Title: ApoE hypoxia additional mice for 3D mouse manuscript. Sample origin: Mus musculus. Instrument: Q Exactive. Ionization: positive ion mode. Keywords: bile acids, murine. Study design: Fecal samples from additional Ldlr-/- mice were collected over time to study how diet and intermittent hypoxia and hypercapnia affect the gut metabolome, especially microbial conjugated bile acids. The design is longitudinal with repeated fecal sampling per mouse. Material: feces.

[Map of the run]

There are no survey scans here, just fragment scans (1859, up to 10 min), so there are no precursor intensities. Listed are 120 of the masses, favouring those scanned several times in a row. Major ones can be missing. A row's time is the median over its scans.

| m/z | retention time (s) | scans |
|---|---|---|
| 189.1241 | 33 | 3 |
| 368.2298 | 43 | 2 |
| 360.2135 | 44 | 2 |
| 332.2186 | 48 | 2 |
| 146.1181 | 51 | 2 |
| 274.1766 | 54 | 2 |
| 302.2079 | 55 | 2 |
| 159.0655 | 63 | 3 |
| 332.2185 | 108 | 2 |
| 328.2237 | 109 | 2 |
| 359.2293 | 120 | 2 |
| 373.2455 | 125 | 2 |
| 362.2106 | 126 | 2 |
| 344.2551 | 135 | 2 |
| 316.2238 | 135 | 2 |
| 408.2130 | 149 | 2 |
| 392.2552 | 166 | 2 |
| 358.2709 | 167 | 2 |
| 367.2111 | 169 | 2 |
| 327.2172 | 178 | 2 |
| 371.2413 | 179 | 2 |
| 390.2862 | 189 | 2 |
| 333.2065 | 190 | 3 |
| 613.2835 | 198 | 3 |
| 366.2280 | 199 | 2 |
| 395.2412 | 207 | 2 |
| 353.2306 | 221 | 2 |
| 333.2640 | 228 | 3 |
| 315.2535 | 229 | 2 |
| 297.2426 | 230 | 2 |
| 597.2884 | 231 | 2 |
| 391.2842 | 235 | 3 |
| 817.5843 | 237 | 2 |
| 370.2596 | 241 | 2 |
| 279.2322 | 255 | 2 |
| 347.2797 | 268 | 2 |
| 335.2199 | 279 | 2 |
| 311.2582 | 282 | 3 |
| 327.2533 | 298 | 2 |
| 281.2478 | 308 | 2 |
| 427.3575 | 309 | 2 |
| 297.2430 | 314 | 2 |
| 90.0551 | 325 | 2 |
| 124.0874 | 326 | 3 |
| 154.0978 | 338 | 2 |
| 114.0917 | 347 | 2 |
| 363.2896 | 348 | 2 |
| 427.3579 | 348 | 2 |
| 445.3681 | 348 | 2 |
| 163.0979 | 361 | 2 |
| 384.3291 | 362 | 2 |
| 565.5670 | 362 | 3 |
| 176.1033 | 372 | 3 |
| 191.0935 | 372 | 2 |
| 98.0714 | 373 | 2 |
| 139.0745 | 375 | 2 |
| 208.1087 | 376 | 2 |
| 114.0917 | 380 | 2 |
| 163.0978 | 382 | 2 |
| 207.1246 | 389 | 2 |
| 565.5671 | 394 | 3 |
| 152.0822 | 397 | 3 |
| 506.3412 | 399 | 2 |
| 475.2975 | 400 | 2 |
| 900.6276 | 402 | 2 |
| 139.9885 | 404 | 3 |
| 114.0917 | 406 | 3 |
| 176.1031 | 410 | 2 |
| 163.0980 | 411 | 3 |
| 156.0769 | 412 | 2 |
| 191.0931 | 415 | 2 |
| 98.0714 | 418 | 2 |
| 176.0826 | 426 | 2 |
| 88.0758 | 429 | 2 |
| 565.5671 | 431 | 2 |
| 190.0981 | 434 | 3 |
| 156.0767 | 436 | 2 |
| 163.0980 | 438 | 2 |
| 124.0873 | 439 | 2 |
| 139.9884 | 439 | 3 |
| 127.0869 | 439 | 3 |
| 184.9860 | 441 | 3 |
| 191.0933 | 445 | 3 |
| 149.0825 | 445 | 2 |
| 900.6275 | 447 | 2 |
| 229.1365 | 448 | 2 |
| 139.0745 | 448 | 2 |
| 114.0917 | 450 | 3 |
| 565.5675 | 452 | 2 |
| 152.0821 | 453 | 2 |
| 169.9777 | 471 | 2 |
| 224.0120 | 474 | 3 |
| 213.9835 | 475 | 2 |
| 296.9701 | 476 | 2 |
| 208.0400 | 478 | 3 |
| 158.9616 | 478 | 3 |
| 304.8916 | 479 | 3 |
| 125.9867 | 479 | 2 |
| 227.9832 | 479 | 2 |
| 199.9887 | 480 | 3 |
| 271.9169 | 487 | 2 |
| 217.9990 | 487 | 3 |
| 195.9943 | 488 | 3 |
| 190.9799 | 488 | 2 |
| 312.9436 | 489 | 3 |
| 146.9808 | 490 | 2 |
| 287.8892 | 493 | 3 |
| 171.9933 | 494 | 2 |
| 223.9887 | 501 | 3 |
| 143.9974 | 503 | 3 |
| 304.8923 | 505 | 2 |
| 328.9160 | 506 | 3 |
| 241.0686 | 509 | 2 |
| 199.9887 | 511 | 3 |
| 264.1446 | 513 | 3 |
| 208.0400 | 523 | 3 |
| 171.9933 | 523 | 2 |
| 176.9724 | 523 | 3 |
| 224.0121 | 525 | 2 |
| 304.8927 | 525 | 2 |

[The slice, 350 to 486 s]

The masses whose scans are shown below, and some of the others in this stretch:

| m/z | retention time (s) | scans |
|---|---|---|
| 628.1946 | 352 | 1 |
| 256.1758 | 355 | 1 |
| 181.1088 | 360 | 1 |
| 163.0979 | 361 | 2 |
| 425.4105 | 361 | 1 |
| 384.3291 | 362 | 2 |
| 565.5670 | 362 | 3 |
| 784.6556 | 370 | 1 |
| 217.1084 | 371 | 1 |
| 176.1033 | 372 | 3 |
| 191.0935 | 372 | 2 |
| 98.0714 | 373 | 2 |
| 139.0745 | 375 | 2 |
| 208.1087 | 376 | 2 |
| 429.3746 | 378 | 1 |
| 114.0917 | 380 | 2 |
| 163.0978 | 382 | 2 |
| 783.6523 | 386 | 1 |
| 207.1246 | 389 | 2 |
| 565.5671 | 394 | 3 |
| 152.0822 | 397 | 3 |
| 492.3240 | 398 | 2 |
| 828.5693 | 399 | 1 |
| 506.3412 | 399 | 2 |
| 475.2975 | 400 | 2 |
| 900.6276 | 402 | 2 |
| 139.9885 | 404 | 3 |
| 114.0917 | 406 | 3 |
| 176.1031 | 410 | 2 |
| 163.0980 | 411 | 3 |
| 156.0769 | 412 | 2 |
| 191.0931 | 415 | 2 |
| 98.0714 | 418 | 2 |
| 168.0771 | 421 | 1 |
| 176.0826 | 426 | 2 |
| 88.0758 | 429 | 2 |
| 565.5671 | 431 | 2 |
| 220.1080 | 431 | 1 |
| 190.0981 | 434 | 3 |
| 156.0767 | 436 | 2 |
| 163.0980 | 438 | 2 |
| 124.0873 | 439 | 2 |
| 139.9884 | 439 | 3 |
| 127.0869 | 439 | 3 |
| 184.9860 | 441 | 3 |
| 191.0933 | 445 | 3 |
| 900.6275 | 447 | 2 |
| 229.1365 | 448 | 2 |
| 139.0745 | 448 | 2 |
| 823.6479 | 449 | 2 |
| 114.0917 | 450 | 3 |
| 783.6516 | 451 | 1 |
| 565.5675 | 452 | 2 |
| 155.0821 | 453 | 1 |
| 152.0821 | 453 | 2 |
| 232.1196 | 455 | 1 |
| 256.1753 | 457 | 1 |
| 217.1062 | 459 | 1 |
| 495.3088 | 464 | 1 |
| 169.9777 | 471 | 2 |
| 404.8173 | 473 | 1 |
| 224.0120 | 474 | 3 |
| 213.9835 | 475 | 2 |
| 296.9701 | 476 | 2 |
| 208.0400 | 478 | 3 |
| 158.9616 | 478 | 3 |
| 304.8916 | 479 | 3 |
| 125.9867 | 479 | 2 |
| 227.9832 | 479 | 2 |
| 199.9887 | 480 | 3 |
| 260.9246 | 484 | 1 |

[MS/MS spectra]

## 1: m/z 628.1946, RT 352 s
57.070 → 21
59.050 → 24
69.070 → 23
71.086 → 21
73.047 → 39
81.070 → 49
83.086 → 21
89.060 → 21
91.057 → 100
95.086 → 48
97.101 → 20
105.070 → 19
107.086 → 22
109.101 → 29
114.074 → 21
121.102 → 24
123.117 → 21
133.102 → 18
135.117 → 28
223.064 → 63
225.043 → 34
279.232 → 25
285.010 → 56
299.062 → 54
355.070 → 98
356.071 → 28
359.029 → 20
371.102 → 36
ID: Reads as siloxane background ion. Confidence 0.95.

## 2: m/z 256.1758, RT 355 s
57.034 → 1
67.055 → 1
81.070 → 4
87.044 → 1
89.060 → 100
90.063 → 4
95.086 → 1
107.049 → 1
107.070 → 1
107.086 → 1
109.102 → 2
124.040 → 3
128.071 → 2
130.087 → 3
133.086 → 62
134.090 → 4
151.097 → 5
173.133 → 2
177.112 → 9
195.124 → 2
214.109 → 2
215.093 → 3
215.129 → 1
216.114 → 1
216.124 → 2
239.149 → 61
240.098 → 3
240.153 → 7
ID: [M+NH4]+ of C10H22O6, probably pentaethylene glycol, OCCOCCOCCOCCOCCO. Confidence 0.90. Class: Organooxygen compounds.
Candidates for C10H22O6 [M+NH4]+, with the chance of each:
  pentaethylene glycol, OCCOCCOCCOCCOCCO 0.90
  other 0.10
Assigned peaks:
  239.149 C10H23O6+ (NH3 lost)
  177.112 C8H17O4+ (piece *CCOCCOCCOCCO)
  151.097 C6H15O4+ (piece *OCCOCCOCCO)
  133.086 C6H13O3+ (piece *CCOCCOCCO)
  89.060 C4H9O2+ (piece *CCOCCO)

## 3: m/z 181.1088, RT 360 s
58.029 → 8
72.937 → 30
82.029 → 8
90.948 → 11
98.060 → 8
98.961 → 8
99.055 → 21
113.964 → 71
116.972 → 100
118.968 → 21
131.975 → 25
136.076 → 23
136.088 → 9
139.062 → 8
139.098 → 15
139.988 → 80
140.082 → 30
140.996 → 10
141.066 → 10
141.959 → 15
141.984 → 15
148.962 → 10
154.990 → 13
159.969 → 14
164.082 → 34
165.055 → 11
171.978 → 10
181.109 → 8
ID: The ion is C8H13N4O+. Another ion of the same compound would help confirm this. Some main peaks are unassigned, so the spectrum may be mixed.

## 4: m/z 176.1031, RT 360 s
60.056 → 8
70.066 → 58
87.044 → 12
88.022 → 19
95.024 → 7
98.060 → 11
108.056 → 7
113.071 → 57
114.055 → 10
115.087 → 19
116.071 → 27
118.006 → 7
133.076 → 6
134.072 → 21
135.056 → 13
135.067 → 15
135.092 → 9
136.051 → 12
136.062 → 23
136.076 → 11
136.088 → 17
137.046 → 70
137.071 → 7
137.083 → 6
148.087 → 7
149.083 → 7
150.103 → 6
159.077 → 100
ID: Tentatively Citrulline, NC(=O)NCCCC(N)C(=O)O (C6H13N3O3, [M+H]+). Confidence 0.59.
Candidates for C6H13N3O3 [M+H]+, with the chance of each:
  Citrulline, NC(=O)NCCCC(N)C(=O)O 0.59
  other 0.41
Assigned peaks:
  159.077 C6H11N2O3+ (NH3 lost)
  116.071 C5H10NO2+ (CH4N2O lost)
  115.087 C5H11N2O+ (CH3NO2 lost)
  114.055 C5H8NO2+ (CH6N2O lost)
  113.071 C5H9N2O+ (CH5NO2 lost)
  108.056 C5H6N3+
  98.060 C5H8NO+ (CH6N2O2 lost)
  95.024 C4H3N2O+
  87.044 C4H7O2+ (C2H7N3O lost)
  70.066 C4H8N+

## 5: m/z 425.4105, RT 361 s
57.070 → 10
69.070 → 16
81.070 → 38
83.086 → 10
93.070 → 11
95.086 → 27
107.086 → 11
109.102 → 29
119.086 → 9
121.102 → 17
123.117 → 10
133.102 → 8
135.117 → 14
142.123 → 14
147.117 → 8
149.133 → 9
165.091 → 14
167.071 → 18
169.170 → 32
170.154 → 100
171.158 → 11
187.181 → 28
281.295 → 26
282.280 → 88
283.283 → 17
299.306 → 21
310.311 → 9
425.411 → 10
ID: Likely formula C26H52N2O2 ([M+H]+, ion C26H53N2O2+). A better scan would help confirm this. Confidence 0.83.
Candidates for C26H52N2O2 [M+H]+, with the chance of each:
  CCCCCCCCCCCCCCCC(=O)NCCNC(=O)CCCCCCC (in silico) 0.16
  other 0.84
Assigned peaks:
  425.411 C26H53N2O2+ (precursor)
  310.311 C20H40NO+
  299.306 C18H39N2O+
  282.280 C18H36NO+
  281.295 C18H37N2+
  187.181 C10H23N2O+
  170.154 C10H20NO+
  169.170 C10H21N2+
  165.091 C10H13O2+
  149.133 C11H17+
  147.117 C11H15+
  142.123 C8H16NO+
  135.117 C10H15+
  133.102 C10H13+
  123.117 C9H15+
  121.102 C9H13+
  119.086 C9H11+
  109.102 C8H13+
  107.086 C8H11+
  95.086 C7H11+
  93.070 C7H9+
  83.086 C6H11+
  81.070 C6H9+
  69.070 C5H9+
  57.070 C4H9+

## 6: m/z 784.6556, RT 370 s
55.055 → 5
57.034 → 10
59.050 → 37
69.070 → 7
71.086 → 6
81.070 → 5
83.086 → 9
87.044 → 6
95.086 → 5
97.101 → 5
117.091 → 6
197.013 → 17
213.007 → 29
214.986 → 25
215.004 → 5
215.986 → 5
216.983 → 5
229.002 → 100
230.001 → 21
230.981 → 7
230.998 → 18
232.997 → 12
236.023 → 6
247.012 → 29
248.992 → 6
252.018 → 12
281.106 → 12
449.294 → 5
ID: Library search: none. Formula: undetermined. Small ions: 117.091 C6H13O2+, 97.101 C7H13+, 95.086 C7H11+, 87.044 C4H7O2+, 83.086 C6H11+, 71.086 C5H11+, 69.070 C5H9+, 59.050 C3H7O+, 57.034 C3H5O+, 55.055 C4H7+.

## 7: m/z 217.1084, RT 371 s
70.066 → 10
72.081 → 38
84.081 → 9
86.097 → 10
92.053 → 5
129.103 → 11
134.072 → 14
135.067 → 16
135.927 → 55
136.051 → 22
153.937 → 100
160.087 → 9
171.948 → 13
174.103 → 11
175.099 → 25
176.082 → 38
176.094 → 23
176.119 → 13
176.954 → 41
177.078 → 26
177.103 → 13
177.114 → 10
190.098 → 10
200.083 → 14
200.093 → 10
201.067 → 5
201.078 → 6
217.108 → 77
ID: Ion formula probably C11H13N4O+. Another ion of the same compound would help confirm this.

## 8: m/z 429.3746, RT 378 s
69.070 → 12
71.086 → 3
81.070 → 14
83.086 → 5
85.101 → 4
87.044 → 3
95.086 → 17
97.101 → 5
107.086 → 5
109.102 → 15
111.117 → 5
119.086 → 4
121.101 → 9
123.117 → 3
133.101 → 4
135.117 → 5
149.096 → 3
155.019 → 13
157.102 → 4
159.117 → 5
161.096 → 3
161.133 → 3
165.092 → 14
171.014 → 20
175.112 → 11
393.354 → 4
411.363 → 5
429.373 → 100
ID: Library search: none. Formula: undetermined. Losses from the precursor: 2 H2O to 393.354. Small ions: 161.133 C12H17+, 159.117 C12H15+, 157.102 C12H13+, 149.096 C10H13O+, 135.117 C10H15+, 133.101 C10H13+, 123.117 C9H15+, 121.101 C9H13+, 119.086 C9H11+, 111.117 C8H15+, 109.102 C8H13+, 107.086 C8H11+, 97.101 C7H13+, 95.086 C7H11+, 87.044 C4H7O2+, 85.101 C6H13+, 83.086 C6H11+, 81.070 C6H9+, 71.086 C5H11+, 69.070 C5H9+.

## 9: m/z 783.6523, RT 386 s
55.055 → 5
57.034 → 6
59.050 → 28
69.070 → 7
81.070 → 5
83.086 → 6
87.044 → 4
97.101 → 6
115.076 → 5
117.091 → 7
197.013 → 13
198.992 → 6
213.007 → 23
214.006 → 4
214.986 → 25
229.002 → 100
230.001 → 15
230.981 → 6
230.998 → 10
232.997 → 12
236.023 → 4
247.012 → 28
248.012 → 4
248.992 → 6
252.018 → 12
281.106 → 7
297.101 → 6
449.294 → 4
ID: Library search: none. Formula: undetermined. Small ions: 117.091 C6H13O2+, 97.101 C7H13+, 83.086 C6H11+, 69.070 C5H9+, 59.050 C3H7O+, 57.034 C3H5O+, 55.055 C4H7+.

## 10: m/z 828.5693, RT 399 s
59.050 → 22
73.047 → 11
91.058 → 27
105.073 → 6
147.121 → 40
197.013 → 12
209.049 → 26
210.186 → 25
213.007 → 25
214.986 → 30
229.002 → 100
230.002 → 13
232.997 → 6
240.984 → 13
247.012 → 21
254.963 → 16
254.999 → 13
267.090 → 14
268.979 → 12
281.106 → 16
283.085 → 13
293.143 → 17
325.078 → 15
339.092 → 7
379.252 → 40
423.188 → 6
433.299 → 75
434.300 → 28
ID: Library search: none. Formula: undetermined. Small ions: 59.050 C3H7O+.

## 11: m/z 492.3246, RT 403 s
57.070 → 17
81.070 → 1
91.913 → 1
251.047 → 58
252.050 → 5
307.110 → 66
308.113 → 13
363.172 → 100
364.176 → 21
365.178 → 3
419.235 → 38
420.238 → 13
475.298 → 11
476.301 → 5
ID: Tentatively bis(2,4-ditert-butylphenyl) hydrogen phosphate, CC(C)(C)c1ccc(OP(=O)(O)Oc2ccc(C(C)(C)C)cc2C(C)(C)C)c(C(C)(C)C)c1 (C28H43O4P, [M+NH4]+). Confidence 0.64.
Candidates for C28H43O4P [M+NH4]+, with the chance of each:
  bis(2,4-ditert-butylphenyl) hydrogen phosphate, CC(C)(C)c1ccc(OP(=O)(O)Oc2ccc(C(C)(C)C)cc2C(C)(C)C)c(C(C)(C)C)c1 0.64
  bis(2,6-ditert-butylphenyl) hydrogen phosphate, CC(C)(C)c1cccc(C(C)(C)C)c1OP(=O)(O)Oc1c(C(C)(C)C)cccc1C(C)(C)C 0.04
  bis(3,5-ditert-butylphenyl) hydrogen phosphate, CC(C)(C)c1cc(OP(=O)(O)Oc2cc(C(C)(C)C)cc(C(C)(C)C)c2)cc(C(C)(C)C)c1 0.03
  other 0.29
Assigned peaks:
  475.298 C28H44O4P+ (NH3 lost)
  419.235 C24H36O4P+ (C4H11N lost)
  363.172 C20H28O4P+
  307.110 C16H20O4P+
  251.047 C12H12O4P+
  57.070 C4H9+

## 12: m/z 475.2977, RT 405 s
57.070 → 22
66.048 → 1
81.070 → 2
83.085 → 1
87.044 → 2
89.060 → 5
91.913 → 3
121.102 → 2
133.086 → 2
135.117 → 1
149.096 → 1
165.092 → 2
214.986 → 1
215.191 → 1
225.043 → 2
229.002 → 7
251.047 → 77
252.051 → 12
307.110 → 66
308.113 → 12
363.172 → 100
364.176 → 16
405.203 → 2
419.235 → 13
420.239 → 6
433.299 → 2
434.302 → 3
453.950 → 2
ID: Elutes with scan 11, and the two masses fit one molecule, C28H43O4P, as [M+NH4]+ there and [M+H]+ here. That would make the ion C28H44O4P+.
Assigned peaks:
  419.235 C24H36O4P+ (C4H8 lost)
  363.172 C20H28O4P+
  307.110 C16H20O4P+
  251.047 C12H12O4P+
  57.070 C4H9+

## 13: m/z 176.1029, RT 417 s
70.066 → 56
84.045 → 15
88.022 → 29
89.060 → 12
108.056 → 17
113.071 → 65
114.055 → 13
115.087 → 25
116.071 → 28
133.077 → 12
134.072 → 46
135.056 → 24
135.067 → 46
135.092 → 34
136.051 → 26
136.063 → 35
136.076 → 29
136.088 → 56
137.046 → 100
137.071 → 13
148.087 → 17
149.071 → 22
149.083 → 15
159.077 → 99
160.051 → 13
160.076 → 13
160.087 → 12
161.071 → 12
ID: The ion is C6H14N3O3+.

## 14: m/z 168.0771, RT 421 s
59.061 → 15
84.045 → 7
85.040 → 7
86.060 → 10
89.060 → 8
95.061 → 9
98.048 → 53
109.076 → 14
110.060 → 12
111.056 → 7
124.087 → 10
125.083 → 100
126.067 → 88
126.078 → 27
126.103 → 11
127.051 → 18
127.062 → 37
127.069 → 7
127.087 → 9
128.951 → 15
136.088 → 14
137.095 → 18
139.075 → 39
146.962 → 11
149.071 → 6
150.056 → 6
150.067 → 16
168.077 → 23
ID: Likely formula C7H9N3O2 ([M+H]+, ion C7H10N3O2+). Confidence 0.91.
Assigned peaks:
  168.077 C7H10N3O2+ (precursor)
  150.067 C7H8N3O+ (H2O lost)
  139.075 C6H9N3O+•
  127.051 C5H7N2O2+ (C2H3N lost)
  126.067 C5H8N3O+ (C2H2O lost)
  124.087 C6H10N3+ (CO2 lost)
  111.056 C5H7N2O+ (C2H3NO lost)
  110.060 C6H8NO+ (CH2N2O lost)
  109.076 C6H9N2+ (CHNO2 lost)
  95.061 C5H7N2+ (C2H3NO2 lost)
  86.060 C4H8NO+ (C3H2N2O lost)
  85.040 C3H5N2O+ (C4H5NO lost)
  84.045 C4H6NO+ (C3H4N2O lost)
  59.061 C2H7N2+

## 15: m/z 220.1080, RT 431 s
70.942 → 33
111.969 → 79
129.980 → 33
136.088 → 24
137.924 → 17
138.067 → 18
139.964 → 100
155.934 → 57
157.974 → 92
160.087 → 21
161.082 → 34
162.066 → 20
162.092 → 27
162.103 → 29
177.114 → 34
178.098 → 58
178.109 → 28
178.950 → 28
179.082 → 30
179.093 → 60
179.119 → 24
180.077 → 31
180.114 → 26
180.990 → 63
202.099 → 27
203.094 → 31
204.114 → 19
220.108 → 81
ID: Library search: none. Formula: undetermined. Losses from the precursor: H2O to 202.099, C2H2O to 178.098, C2H4O2 to 160.087. Small ions: 162.103 C9H12N3+, 161.082 C8H9N4+, 160.087 C9H10N3+.

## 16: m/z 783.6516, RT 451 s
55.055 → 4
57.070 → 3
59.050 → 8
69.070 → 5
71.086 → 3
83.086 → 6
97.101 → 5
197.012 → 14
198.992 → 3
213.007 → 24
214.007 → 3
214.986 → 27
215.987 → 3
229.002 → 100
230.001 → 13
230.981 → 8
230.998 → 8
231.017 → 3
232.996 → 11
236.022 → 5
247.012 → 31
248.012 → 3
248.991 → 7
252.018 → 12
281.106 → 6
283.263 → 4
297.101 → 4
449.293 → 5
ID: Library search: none. Formula: undetermined. Small ions: 97.101 C7H13+, 83.086 C6H11+, 69.070 C5H9+, 59.050 C3H7O+.

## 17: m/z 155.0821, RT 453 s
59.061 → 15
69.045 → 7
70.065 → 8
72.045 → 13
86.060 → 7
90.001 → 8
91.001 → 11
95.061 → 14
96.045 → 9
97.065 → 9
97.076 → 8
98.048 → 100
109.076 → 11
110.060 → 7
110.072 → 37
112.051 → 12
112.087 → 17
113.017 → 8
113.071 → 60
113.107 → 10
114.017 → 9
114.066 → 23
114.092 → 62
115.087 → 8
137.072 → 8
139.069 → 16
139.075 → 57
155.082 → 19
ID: Likely formula C7H10N2O2 ([M+H]+, ion C7H11N2O2+).

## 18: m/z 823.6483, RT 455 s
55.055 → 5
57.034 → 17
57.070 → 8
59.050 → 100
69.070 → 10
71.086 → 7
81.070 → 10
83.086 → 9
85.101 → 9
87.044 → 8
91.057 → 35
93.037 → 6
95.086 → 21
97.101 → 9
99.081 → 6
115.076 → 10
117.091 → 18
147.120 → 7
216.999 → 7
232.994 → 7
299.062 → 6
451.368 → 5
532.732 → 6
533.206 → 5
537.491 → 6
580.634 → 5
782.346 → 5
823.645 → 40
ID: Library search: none. Formula: undetermined. Small ions: 117.091 C6H13O2+, 115.076 C6H11O2+, 99.081 C6H11O+, 97.101 C7H13+, 95.086 C7H11+, 87.044 C4H7O2+, 85.101 C6H13+, 83.086 C6H11+, 81.070 C6H9+, 71.086 C5H11+, 69.070 C5H9+, 59.050 C3H7O+, 57.070 C4H9+, 57.034 C3H5O+, 55.055 C4H7+.

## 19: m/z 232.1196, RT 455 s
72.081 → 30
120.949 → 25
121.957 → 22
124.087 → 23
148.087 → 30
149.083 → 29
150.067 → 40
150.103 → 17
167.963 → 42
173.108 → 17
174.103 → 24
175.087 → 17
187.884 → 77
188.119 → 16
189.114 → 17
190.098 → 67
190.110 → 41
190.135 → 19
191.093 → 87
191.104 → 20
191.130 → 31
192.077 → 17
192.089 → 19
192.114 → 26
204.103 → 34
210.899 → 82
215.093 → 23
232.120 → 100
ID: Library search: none. Formula: undetermined. Losses from the precursor: NH3 to 215.093, C2H2O to 190.110, HNCO to 189.114. Small ions: 174.103 C10H12N3+, 173.108 C11H13N2+, 150.103 C8H12N3+, 149.083 C7H9N4+, 148.087 C8H10N3+, 124.087 C6H10N3+, 72.081 C4H10N+.

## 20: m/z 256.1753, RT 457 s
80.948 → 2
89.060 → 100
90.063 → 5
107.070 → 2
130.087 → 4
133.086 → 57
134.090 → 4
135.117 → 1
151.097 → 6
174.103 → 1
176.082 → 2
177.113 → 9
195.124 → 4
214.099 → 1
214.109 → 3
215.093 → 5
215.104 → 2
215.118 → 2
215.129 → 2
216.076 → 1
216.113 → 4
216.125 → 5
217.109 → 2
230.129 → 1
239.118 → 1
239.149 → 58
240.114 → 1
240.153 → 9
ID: [M+NH4]+ of C10H22O6, probably pentaethylene glycol, OCCOCCOCCOCCOCCO. Confidence 0.89.
Candidates for C10H22O6 [M+NH4]+, with the chance of each:
  pentaethylene glycol, OCCOCCOCCOCCOCCO 0.89
  other 0.11
Assigned peaks:
  239.149 C10H23O6+ (NH3 lost)
  195.124 C8H19O5+ (piece *OCCOCCOCCOCCO)
  177.113 C8H17O4+ (piece *CCOCCOCCOCCO)
  151.097 C6H15O4+ (piece *OCCOCCOCCO)
  133.086 C6H13O3+ (piece *CCOCCOCCO)
  89.060 C4H9O2+ (piece *CCOCCO)

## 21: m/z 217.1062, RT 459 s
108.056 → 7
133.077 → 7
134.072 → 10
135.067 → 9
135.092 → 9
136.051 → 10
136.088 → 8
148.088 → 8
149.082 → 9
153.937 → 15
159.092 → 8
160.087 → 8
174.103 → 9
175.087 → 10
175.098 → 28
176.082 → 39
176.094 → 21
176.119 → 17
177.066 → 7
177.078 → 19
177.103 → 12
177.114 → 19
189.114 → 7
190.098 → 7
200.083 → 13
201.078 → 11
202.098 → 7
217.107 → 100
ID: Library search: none. Formula: undetermined. Small ions: 149.082 C7H9N4+, 148.088 C8H10N3+, 136.088 C7H10N3+, 135.092 C8H11N2+, 135.067 C6H7N4+, 134.072 C7H8N3+, 133.077 C8H9N2+, 108.056 C5H6N3+.

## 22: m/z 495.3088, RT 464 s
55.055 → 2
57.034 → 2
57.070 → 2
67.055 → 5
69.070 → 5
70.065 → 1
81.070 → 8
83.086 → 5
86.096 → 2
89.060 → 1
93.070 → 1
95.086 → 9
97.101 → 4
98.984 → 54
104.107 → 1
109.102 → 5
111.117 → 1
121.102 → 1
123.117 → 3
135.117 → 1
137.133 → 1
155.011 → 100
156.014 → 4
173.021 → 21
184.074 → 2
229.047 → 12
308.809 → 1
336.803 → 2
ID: Likely formula C24H47O8P ([M+H]+, ion C24H48O8P+). Confidence 0.99.
Assigned peaks:
  229.047 C6H14O7P+
  173.021 C3H10O6P+
  155.011 C3H8O5P+
  109.102 C8H13+
  98.984 H4O4P+
  95.086 C7H11+
  83.086 C6H11+
  81.070 C6H9+
  69.070 C5H9+
  67.055 C5H7+

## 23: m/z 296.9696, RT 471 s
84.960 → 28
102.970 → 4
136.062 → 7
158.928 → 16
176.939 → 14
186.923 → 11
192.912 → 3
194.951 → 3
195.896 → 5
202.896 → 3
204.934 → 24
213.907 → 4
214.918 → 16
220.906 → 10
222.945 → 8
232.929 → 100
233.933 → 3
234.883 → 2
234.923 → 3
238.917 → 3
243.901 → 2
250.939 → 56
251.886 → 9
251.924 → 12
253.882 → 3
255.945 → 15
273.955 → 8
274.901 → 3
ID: Reads as inorganic or metal-containing ion. Confidence 0.80.

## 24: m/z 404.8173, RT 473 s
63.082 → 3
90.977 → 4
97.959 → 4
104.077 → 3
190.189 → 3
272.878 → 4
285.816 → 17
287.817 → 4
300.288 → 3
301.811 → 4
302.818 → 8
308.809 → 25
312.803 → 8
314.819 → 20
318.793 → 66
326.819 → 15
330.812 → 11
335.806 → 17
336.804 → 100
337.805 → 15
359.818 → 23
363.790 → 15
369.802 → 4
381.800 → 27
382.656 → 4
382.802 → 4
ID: Reads as inorganic or metal-containing ion. Confidence 0.80.

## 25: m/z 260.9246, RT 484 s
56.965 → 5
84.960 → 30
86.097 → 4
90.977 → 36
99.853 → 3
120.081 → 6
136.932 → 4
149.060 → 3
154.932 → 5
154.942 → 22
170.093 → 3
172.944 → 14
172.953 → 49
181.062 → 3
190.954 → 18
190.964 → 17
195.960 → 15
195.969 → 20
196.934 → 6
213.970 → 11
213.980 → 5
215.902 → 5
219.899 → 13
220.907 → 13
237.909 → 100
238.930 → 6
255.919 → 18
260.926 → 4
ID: Reads as inorganic or metal-containing ion. Confidence 0.80.

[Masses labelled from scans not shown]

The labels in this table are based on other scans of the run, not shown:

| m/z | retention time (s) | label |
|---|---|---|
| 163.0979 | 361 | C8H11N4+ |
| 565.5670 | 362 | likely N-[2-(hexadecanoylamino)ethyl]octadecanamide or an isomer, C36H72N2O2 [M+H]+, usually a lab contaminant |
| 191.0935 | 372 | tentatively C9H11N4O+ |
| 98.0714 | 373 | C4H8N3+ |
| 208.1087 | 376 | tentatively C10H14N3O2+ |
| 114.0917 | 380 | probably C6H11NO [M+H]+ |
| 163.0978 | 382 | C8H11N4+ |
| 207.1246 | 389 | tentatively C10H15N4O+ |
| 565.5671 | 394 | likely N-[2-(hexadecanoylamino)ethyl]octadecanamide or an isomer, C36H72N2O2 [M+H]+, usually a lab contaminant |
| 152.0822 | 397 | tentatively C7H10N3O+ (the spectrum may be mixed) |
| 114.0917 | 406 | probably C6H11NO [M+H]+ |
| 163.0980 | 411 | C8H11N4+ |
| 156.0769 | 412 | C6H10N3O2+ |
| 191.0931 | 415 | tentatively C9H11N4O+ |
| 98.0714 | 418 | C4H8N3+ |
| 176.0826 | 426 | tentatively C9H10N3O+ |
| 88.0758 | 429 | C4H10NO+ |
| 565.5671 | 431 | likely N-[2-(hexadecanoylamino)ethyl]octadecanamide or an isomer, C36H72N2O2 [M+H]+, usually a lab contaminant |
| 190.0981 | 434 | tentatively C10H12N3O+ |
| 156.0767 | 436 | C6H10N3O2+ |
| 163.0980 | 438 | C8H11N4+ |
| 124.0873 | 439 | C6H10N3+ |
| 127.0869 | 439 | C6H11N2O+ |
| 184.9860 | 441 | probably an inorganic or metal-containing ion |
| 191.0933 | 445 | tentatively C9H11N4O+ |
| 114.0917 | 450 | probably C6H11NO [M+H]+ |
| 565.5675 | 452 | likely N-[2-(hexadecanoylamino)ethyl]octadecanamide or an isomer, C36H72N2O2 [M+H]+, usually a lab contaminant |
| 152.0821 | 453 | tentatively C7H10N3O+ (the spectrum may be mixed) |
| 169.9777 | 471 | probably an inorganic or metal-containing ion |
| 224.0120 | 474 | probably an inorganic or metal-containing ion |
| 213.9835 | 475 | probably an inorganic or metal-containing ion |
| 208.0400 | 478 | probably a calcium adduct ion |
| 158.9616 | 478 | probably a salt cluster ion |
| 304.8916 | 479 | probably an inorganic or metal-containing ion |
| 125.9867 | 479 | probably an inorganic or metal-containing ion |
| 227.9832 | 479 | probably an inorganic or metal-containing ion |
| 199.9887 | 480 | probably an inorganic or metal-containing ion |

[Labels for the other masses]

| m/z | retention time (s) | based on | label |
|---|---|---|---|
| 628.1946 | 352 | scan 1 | probably a siloxane background ion |
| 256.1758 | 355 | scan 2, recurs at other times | likely pentaethylene glycol, C10H22O6 [M+NH4]+, usually a lab contaminant (perhaps background, or a peak's tail) |
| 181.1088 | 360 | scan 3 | probably C8H13N4O+ (the spectrum may be mixed) |
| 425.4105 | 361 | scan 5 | probably C26H52N2O2 [M+H]+ |
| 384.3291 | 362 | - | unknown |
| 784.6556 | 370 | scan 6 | unknown |
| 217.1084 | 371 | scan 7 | tentatively C11H13N4O+ |
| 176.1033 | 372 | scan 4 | tentatively Citrulline, C6H13N3O3 [M+H]+ |
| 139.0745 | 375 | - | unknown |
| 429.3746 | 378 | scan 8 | unknown |
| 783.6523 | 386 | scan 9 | unknown |
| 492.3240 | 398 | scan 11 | tentatively bis(2,4-ditert-butylphenyl) hydrogen phosphate, C28H43O4P [M+NH4]+, usually a lab contaminant |
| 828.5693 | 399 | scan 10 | unknown |
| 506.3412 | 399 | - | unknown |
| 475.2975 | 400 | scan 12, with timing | probably [M+H]+ of the molecule that gives 492.3240 (C28H43O4P), usually a lab contaminant |
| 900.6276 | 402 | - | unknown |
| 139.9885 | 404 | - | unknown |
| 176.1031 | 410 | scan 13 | probably C6H14N3O3+ |
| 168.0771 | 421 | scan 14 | probably C7H9N3O2 [M+H]+ |
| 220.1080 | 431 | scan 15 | unknown |
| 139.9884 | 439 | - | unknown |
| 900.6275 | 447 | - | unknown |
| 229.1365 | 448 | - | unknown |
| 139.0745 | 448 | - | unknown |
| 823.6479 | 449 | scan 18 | unknown |
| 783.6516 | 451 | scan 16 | unknown |
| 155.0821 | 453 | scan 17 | probably C7H10N2O2 [M+H]+ |
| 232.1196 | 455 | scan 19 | unknown |
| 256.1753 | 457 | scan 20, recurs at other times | likely pentaethylene glycol, C10H22O6 [M+NH4]+, usually a lab contaminant (perhaps background, or a peak's tail) |
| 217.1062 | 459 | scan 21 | unknown |
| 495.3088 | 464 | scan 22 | probably C24H47O8P [M+H]+ |
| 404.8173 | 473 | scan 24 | probably an inorganic or metal-containing ion |
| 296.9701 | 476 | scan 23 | probably an inorganic or metal-containing ion |
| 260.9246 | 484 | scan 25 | probably an inorganic or metal-containing ion |

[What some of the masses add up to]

- At 398 s, 2 masses probably come from one molecule, tentatively bis(2,4-ditert-butylphenyl) hydrogen phosphate (C28H43O4P), usually a lab contaminant: 492.3240 [M+NH4]+ and 475.2975 [M+H]+.